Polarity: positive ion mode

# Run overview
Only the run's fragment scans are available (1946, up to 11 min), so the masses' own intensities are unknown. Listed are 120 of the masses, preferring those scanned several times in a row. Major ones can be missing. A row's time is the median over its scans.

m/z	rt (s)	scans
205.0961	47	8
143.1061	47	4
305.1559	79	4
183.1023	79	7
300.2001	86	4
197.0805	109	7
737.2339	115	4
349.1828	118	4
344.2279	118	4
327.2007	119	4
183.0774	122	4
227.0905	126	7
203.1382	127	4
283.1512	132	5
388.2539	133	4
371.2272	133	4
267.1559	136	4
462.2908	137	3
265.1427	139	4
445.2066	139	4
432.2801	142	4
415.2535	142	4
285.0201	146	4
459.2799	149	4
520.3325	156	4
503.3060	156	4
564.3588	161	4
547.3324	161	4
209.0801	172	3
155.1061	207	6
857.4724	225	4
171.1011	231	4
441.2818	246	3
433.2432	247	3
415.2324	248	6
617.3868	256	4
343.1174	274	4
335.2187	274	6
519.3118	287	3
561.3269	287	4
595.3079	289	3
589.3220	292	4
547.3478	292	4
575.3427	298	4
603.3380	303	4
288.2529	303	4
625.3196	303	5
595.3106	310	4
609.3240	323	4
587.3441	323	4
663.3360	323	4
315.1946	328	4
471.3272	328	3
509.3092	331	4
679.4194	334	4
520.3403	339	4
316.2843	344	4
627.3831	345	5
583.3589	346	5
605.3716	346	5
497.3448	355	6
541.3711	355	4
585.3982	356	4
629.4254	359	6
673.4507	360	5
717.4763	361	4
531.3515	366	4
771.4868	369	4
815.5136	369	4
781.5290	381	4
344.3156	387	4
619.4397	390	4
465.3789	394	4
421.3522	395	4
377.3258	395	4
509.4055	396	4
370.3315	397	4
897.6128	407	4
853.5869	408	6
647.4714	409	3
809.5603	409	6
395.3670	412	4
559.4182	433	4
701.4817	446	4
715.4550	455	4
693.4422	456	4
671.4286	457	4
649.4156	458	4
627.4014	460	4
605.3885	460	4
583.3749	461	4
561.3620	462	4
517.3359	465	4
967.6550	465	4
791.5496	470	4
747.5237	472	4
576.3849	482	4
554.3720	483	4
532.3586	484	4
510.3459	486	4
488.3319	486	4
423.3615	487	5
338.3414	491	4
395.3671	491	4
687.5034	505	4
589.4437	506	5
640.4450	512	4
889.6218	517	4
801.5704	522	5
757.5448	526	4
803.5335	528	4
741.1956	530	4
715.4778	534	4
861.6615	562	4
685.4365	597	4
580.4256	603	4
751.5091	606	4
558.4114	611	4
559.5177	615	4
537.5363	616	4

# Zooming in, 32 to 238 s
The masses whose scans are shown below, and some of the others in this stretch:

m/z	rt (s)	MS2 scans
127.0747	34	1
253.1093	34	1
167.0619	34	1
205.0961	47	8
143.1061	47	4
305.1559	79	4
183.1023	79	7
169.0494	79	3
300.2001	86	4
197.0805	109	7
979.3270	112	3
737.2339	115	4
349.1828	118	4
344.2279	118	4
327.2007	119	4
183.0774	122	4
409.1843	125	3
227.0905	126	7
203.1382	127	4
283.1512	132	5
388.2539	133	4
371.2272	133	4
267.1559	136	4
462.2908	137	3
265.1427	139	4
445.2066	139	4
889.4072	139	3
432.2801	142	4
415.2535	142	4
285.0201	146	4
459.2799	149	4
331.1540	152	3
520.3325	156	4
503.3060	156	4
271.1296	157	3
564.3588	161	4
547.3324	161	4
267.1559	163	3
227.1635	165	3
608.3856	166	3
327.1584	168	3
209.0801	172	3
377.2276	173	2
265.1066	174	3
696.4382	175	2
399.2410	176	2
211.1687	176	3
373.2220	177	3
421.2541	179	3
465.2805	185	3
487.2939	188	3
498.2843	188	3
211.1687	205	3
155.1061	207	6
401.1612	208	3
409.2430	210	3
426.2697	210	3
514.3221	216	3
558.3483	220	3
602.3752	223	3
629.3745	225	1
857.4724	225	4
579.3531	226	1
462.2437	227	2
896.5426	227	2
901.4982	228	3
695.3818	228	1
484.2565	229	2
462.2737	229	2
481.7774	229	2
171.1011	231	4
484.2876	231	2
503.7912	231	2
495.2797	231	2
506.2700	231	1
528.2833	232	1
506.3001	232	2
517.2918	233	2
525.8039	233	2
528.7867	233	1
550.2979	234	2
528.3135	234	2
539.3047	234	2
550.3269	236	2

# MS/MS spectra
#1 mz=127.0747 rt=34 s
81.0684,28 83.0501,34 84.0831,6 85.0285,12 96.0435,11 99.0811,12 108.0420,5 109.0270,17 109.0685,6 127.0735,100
Ion formula C7H11O2+; adduct and structure open. This scan alone may not settle the call.

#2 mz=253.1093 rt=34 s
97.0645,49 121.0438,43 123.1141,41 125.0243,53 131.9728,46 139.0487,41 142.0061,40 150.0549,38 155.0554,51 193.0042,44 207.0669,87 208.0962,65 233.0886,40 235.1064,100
Precursor loses C2H6O to 207.0669. Low-mass fragments fit 97.0645 C6H9O+.

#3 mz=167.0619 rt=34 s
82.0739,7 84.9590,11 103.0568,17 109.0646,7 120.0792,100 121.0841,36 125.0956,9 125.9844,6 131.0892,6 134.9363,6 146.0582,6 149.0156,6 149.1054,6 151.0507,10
No confident match or formula.

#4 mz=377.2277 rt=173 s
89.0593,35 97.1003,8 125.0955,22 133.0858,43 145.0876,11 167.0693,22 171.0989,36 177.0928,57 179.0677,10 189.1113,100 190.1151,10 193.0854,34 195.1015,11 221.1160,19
Tentative composition C17H33N2O7+. The call may need more than this one scan. Confidence 0.58.
Assigned peaks: m/z 195.1015 C11H15O3+; m/z 193.0854 C11H13O3+; m/z 189.1113 C9H17O4+; m/z 167.0693 C9H11O3+; m/z 145.0876 C10H11N+•; m/z 133.0858 C6H13O3+; m/z 125.0955 C8H13O+; m/z 97.1003 C7H13+; m/z 89.0593 C4H9O2+

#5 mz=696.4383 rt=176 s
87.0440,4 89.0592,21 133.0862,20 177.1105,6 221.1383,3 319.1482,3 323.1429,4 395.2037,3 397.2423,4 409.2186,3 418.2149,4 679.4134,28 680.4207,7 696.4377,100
Tentative composition C30H66NO16+. This scan alone may not settle the call. Confidence 0.89.
Assigned peaks: m/z 696.4377 precursor; m/z 323.1429 C24H19O+; m/z 221.1383 C10H21O5+; m/z 177.1105 C8H17O4+; m/z 133.0862 C6H13O3+; m/z 89.0592 C4H9O2+; m/z 87.0440 C4H7O2+

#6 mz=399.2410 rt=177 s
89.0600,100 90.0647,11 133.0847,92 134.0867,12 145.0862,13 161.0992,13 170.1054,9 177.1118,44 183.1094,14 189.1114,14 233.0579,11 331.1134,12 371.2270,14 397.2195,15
Tentative composition C18H39O7S+. Confidence 0.55.
Assigned peaks: m/z 189.1114 C9H17O4+; m/z 177.1118 C8H17O4+; m/z 161.0992 C8H17OS+; m/z 145.0862 C7H13O3+; m/z 133.0847 C6H13O3+; m/z 89.0600 C4H9O2+
Ranked candidates for C18H38O7S [M+H]+: 0.39 2-[2-(2-dodecoxyethoxy)ethoxy]ethyl hydrogen sulfate, CCCCCCCCCCCCOCCOCCOCCOS(=O)(=O)O; 0.61 something else

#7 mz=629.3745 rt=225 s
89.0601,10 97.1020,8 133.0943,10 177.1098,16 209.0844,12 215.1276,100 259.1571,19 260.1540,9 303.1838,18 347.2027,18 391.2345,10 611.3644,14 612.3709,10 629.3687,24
Ion formula C29H57O14+; adduct and structure open. This scan alone may not settle the call.

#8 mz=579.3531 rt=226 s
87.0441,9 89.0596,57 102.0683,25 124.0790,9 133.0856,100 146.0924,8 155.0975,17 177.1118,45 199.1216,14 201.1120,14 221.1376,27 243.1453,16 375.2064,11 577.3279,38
Tentative composition C32H51O9+. This scan alone may not settle the call. Confidence 0.84.
Assigned peaks: m/z 201.1120 C10H17O4+; m/z 87.0441 C4H7O2+

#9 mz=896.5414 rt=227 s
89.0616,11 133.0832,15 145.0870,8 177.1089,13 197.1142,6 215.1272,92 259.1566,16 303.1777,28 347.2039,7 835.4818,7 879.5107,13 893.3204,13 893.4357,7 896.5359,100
Tentative composition C40H82NO20+. Confidence 0.61.
Assigned peaks: m/z 896.5359 precursor; m/z 879.5107 C40H79O20+ (NH3 lost); m/z 347.2039 C17H31O7+; m/z 259.1566 C16H21NO2+•; m/z 215.1272 C11H19O4+
Ranked candidates for C40H78O20 [M+NH4]+: 0.20 O=C(O)CCCCCCCC(=O)OCCOCCOCCOCCOCCOCCOCCOCCOCCOCCOCCOCCOCCOCCOCC(O)CO (in silico); 0.80 something else

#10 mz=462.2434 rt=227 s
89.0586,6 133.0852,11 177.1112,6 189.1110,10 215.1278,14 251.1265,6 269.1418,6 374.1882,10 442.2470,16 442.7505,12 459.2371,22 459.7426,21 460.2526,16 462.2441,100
Low-mass fragments fit 133.0852 C6H13O3+. Commonly read as 133.0852 (polyethylene glycol unit), though other structures fit.

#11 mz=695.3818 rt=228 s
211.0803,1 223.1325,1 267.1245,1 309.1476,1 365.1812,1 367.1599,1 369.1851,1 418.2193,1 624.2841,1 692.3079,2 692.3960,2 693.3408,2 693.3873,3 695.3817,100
Ion formula C31H60NaO15+; adduct and structure open. This ion alone may not settle the call.

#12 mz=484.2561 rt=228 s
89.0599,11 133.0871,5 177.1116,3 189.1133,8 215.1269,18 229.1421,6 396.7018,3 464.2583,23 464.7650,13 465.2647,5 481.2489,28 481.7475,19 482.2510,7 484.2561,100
Low-mass fragments fit 89.0599 C4H9O2+. Commonly read as 89.0599 (polyethylene glycol unit), though other structures fit.

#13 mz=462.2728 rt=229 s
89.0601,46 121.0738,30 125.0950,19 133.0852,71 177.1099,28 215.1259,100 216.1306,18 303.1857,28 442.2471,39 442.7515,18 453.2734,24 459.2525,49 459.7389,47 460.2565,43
Low-mass fragments fit 133.0852 C6H13O3+. Commonly read as 133.0852 (polyethylene glycol unit), though other structures fit.

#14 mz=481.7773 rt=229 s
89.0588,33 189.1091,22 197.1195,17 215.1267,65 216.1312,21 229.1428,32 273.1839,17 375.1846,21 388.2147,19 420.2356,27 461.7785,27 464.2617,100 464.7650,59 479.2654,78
Low-mass fragments fit 89.0588 C4H9O2+. Commonly read as 89.0588 (polyethylene glycol unit), though other structures fit.

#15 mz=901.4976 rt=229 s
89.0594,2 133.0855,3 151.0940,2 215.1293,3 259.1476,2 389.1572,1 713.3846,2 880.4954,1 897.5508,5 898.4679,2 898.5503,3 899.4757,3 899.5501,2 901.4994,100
Low-mass fragments fit 133.0855 C6H13O3+, 89.0594 C4H9O2+. Commonly read as 133.0855 (polyethylene glycol unit), 89.0594 (polyethylene glycol unit), though other structures fit.

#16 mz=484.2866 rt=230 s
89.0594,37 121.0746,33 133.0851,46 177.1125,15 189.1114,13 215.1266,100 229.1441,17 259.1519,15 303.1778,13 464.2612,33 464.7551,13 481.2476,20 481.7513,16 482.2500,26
Tentatively [N-]=[N+]=NCCOCCOCCOCCOCCOCCOCCOCCOCCOCCO (C20H41N3O10, [M+H]+). This scan alone may not settle the call. Confidence 0.53.
Assigned peaks: m/z 215.1266 C11H19O4+; m/z 189.1114 C9H17O4+; m/z 133.0851 C6H13O3+; m/z 121.0746 C7H9N2+; m/z 89.0594 C4H9O2+
Ranked candidates for C20H41N3O10 [M+H]+: 0.53 [N-]=[N+]=NCCOCCOCCOCCOCCOCCOCCOCCOCCOCCO; 0.47 something else

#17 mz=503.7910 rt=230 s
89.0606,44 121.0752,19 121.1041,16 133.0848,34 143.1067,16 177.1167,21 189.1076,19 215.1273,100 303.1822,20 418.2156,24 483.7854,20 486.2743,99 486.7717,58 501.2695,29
Low-mass fragments fit 143.1067 C8H15O2+, 121.0752 C7H9N2+.

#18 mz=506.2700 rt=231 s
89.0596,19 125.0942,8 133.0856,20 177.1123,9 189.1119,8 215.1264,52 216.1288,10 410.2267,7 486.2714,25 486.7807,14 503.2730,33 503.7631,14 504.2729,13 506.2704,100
Appears at about the same time as scan 16, and the two masses fit one molecule, C20H41N3O10, as [M+H]+ there and [M+Na]+ here. Without that clue: Low-mass fragments fit 133.0856 C6H13O3+, 89.0596 C4H9O2+. Commonly read as 133.0856 (polyethylene glycol unit), 89.0596 (polyethylene glycol unit), though other structures fit.

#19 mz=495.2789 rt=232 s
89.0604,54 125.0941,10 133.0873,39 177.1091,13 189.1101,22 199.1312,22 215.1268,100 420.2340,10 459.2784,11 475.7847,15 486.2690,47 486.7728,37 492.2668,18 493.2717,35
Tentative composition C23H43O11+. This scan alone may not settle the call.

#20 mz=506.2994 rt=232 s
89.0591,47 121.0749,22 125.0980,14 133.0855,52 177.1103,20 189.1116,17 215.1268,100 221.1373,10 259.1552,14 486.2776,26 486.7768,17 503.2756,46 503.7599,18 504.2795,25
Low-mass fragments fit 133.0855 C6H13O3+, 89.0591 C4H9O2+. Commonly read as 133.0855 (polyethylene glycol unit), 89.0591 (polyethylene glycol unit), though other structures fit.

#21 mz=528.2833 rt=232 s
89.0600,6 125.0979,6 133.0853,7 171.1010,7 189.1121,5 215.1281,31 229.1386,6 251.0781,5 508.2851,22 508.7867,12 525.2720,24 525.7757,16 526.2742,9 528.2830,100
Low-mass fragments fit 171.1010 C9H15O3+, 133.0853 C6H13O3+. Commonly read as 133.0853 (polyethylene glycol unit), though other structures fit.

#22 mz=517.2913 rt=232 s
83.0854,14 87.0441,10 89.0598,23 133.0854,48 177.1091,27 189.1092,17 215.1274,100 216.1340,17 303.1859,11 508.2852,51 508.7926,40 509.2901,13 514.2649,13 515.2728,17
Low-mass fragments fit 133.0854 C6H13O3+, 89.0598 C4H9O2+, 87.0441 C4H7O2+, 83.0854 C6H11+. Commonly read as 133.0854 (polyethylene glycol unit), 89.0598 (polyethylene glycol unit), though other structures fit.

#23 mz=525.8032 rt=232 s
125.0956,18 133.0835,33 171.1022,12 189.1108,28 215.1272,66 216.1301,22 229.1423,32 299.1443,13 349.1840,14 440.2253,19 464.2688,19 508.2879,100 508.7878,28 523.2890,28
Low-mass fragments fit 125.0956 C8H13O+.

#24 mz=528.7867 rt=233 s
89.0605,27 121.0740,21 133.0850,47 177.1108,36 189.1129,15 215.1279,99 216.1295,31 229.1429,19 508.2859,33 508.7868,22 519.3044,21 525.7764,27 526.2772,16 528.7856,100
Unknown.

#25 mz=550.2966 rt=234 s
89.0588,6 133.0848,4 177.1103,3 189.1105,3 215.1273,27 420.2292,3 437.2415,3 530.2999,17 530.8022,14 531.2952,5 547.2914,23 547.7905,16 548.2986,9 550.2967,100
Low-mass fragments fit 89.0588 C4H9O2+. Commonly read as 89.0588 (polyethylene glycol unit), though other structures fit.

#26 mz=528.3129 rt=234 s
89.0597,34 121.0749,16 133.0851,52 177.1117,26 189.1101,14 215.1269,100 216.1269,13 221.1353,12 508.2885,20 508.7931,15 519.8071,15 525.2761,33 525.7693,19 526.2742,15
Low-mass fragments fit 133.0851 C6H13O3+, 121.0749 C7H9N2+, 89.0597 C4H9O2+. Commonly read as 133.0851 (polyethylene glycol unit), 89.0597 (polyethylene glycol unit), though other structures fit.

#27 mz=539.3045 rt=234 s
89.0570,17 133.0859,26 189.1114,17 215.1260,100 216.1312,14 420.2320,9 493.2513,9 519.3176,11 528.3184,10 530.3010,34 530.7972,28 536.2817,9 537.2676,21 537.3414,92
Low-mass fragments fit 133.0859 C6H13O3+. Commonly read as 133.0859 (polyethylene glycol unit), though other structures fit.

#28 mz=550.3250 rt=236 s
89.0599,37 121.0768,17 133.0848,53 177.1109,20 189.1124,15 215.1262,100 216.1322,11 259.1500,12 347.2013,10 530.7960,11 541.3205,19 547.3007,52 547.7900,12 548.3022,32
Low-mass fragments fit 89.0599 C4H9O2+. Commonly read as 89.0599 (polyethylene glycol unit), though other structures fit.

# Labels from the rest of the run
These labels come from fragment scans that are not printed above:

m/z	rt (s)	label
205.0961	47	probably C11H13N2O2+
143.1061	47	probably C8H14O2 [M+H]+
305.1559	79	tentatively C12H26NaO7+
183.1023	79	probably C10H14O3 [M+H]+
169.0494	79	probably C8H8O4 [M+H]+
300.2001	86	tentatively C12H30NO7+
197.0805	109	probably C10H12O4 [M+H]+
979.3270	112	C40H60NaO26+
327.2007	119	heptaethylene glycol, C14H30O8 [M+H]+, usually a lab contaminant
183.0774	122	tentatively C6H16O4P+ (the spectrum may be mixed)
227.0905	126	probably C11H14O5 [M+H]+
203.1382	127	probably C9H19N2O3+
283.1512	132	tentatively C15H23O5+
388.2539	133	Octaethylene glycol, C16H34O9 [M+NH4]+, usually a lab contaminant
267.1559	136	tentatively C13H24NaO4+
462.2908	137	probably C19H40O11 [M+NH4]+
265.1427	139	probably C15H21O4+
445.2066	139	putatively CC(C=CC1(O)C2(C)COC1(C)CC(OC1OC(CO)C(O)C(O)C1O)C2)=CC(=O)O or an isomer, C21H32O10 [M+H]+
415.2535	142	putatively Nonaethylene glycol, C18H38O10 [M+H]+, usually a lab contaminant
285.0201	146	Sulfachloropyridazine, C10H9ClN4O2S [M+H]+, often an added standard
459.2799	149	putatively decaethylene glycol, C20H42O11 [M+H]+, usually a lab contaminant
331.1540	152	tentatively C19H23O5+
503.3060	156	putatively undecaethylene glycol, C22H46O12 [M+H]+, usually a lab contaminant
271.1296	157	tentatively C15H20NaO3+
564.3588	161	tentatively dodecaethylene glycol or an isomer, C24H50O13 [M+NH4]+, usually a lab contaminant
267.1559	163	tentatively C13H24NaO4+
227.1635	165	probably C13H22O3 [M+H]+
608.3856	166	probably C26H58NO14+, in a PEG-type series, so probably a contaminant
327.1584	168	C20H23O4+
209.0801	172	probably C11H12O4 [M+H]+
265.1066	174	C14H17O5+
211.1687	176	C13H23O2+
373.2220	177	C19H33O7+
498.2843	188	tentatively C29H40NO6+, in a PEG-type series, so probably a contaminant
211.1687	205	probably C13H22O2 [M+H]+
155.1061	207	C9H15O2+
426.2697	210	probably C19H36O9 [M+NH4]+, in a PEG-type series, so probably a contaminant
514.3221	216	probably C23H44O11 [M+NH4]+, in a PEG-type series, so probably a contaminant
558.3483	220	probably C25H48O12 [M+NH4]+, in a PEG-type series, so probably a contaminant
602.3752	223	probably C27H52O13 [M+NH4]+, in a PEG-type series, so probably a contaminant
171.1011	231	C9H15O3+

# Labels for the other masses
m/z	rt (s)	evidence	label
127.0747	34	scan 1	probably C7H11O2+
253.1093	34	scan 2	not assigned
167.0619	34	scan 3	not assigned
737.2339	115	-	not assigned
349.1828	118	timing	probably [M+Na]+ of the molecule that gives 327.2007 (heptaethylene glycol), usually a lab contaminant
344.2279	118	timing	probably [M+NH4]+ of the molecule that gives 327.2007 (heptaethylene glycol), usually a lab contaminant
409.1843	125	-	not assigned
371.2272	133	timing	probably [M+H]+ of the molecule that gives 388.2539 (Octaethylene glycol), usually a lab contaminant
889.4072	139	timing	probably [2M+H]+ of the molecule that gives 445.2066 (C21H32O10)
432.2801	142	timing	probably [M+NH4]+ of the molecule that gives 415.2535 (putatively Nonaethylene glycol), usually a lab contaminant
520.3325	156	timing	probably [M+NH4]+ of the molecule that gives 503.3060 (putatively undecaethylene glycol), usually a lab contaminant
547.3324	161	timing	probably [M+H]+ of the molecule that gives 564.3588 (tentatively dodecaethylene glycol or an isomer), usually a lab contaminant
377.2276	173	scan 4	tentatively C17H33N2O7+
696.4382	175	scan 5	tentatively C30H66NO16+, in a PEG-type series, so probably a contaminant
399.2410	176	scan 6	tentatively C18H39O7S+, in a PEG-type series, so probably a contaminant
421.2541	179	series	probably an ethoxylated polymer, in a series 44.026 Da apart in neutral mass
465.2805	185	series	probably an ethoxylated polymer, in a series 44.026 Da apart in neutral mass
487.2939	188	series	probably an ethoxylated polymer, in a series 44.026 Da apart in neutral mass
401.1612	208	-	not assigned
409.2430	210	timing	probably [M+H]+ of the molecule that gives 426.2697 (C19H36O9), in a PEG-type series, so probably a contaminant
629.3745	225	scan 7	probably C29H57O14+, in a PEG-type series, so probably a contaminant
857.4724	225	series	probably an ethoxylated polymer, in a series 44.026 Da apart in neutral mass
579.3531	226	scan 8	tentatively C32H51O9+
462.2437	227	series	probably an ethoxylated polymer, in a series 44.026 Da apart in neutral mass
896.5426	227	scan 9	tentatively C40H82NO20+
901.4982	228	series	probably an ethoxylated polymer, in a series 44.026 Da apart in neutral mass
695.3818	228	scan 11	probably C31H60NaO15+
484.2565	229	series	probably an ethoxylated polymer, in a series 44.026 Da apart in neutral mass
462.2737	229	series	probably an ethoxylated polymer, in a series 44.026 Da apart in neutral mass
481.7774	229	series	probably an ethoxylated polymer, in a series 44.026 Da apart in neutral mass
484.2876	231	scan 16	tentatively [N-]=[N+]=NCCOCCOCCOCCOCCOCCOCCOCCOCCOCCO, C20H41N3O10 [M+H]+, usually a lab contaminant
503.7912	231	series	probably an ethoxylated polymer, in a series 44.026 Da apart in neutral mass
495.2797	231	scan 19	tentatively C23H43O11+
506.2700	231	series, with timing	probably [M+Na]+ of the molecule that gives 484.2876 (tentatively [N-]=[N+]=NCCOCCOCCOCCOCCOCCOCCOCCOCCOCCO), usually a lab contaminant
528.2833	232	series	probably an ethoxylated polymer, in a series 44.026 Da apart in neutral mass
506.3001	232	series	probably an ethoxylated polymer, in a series 44.026 Da apart in neutral mass
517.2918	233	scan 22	not assigned
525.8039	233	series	probably an ethoxylated polymer, in a series 44.026 Da apart in neutral mass
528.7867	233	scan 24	not assigned
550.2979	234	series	probably an ethoxylated polymer, in a series 44.026 Da apart in neutral mass
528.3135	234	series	probably an ethoxylated polymer, in a series 44.026 Da apart in neutral mass
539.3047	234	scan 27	not assigned
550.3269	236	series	probably an ethoxylated polymer, in a series 44.026 Da apart in neutral mass

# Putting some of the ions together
- At 119 s, 3 masses probably come from one molecule, heptaethylene glycol (C14H30O8), usually a lab contaminant: 327.2007 [M+H]+, 349.1828 [M+Na]+ and 344.2279 [M+NH4]+.
- At 133 s, 2 masses probably come from one molecule, Octaethylene glycol (C16H34O9), usually a lab contaminant: 388.2539 [M+NH4]+ and 371.2272 [M+H]+.
- At 139 s, 2 masses probably come from one molecule, putatively CC(C=CC1(O)C2(C)COC1(C)CC(OC1OC(CO)C(O)C(O)C1O)C2)=CC(=O)O or an isomer (C21H32O10): 445.2066 [M+H]+ and 889.4072 [2M+H]+.
- At 142 s, 2 masses probably come from one molecule, putatively Nonaethylene glycol (C18H38O10), usually a lab contaminant: 415.2535 [M+H]+ and 432.2801 [M+NH4]+.
- At 156 s, 2 masses probably come from one molecule, putatively undecaethylene glycol (C22H46O12), usually a lab contaminant: 503.3060 [M+H]+ and 520.3325 [M+NH4]+.
- At 161 s, 2 masses probably come from one molecule, tentatively dodecaethylene glycol or an isomer (C24H50O13), usually a lab contaminant: 564.3588 [M+NH4]+ and 547.3324 [M+H]+.
- At 210 s, 2 masses probably come from one molecule, C19H36O9, in a PEG-type series, so probably a contaminant: 426.2697 [M+NH4]+ and 409.2430 [M+H]+.
- At 231 s, 2 masses probably come from one molecule, tentatively [N-]=[N+]=NCCOCCOCCOCCOCCOCCOCCOCCOCCOCCO (C20H41N3O10), usually a lab contaminant: 484.2876 [M+H]+ and 506.2700 [M+Na]+.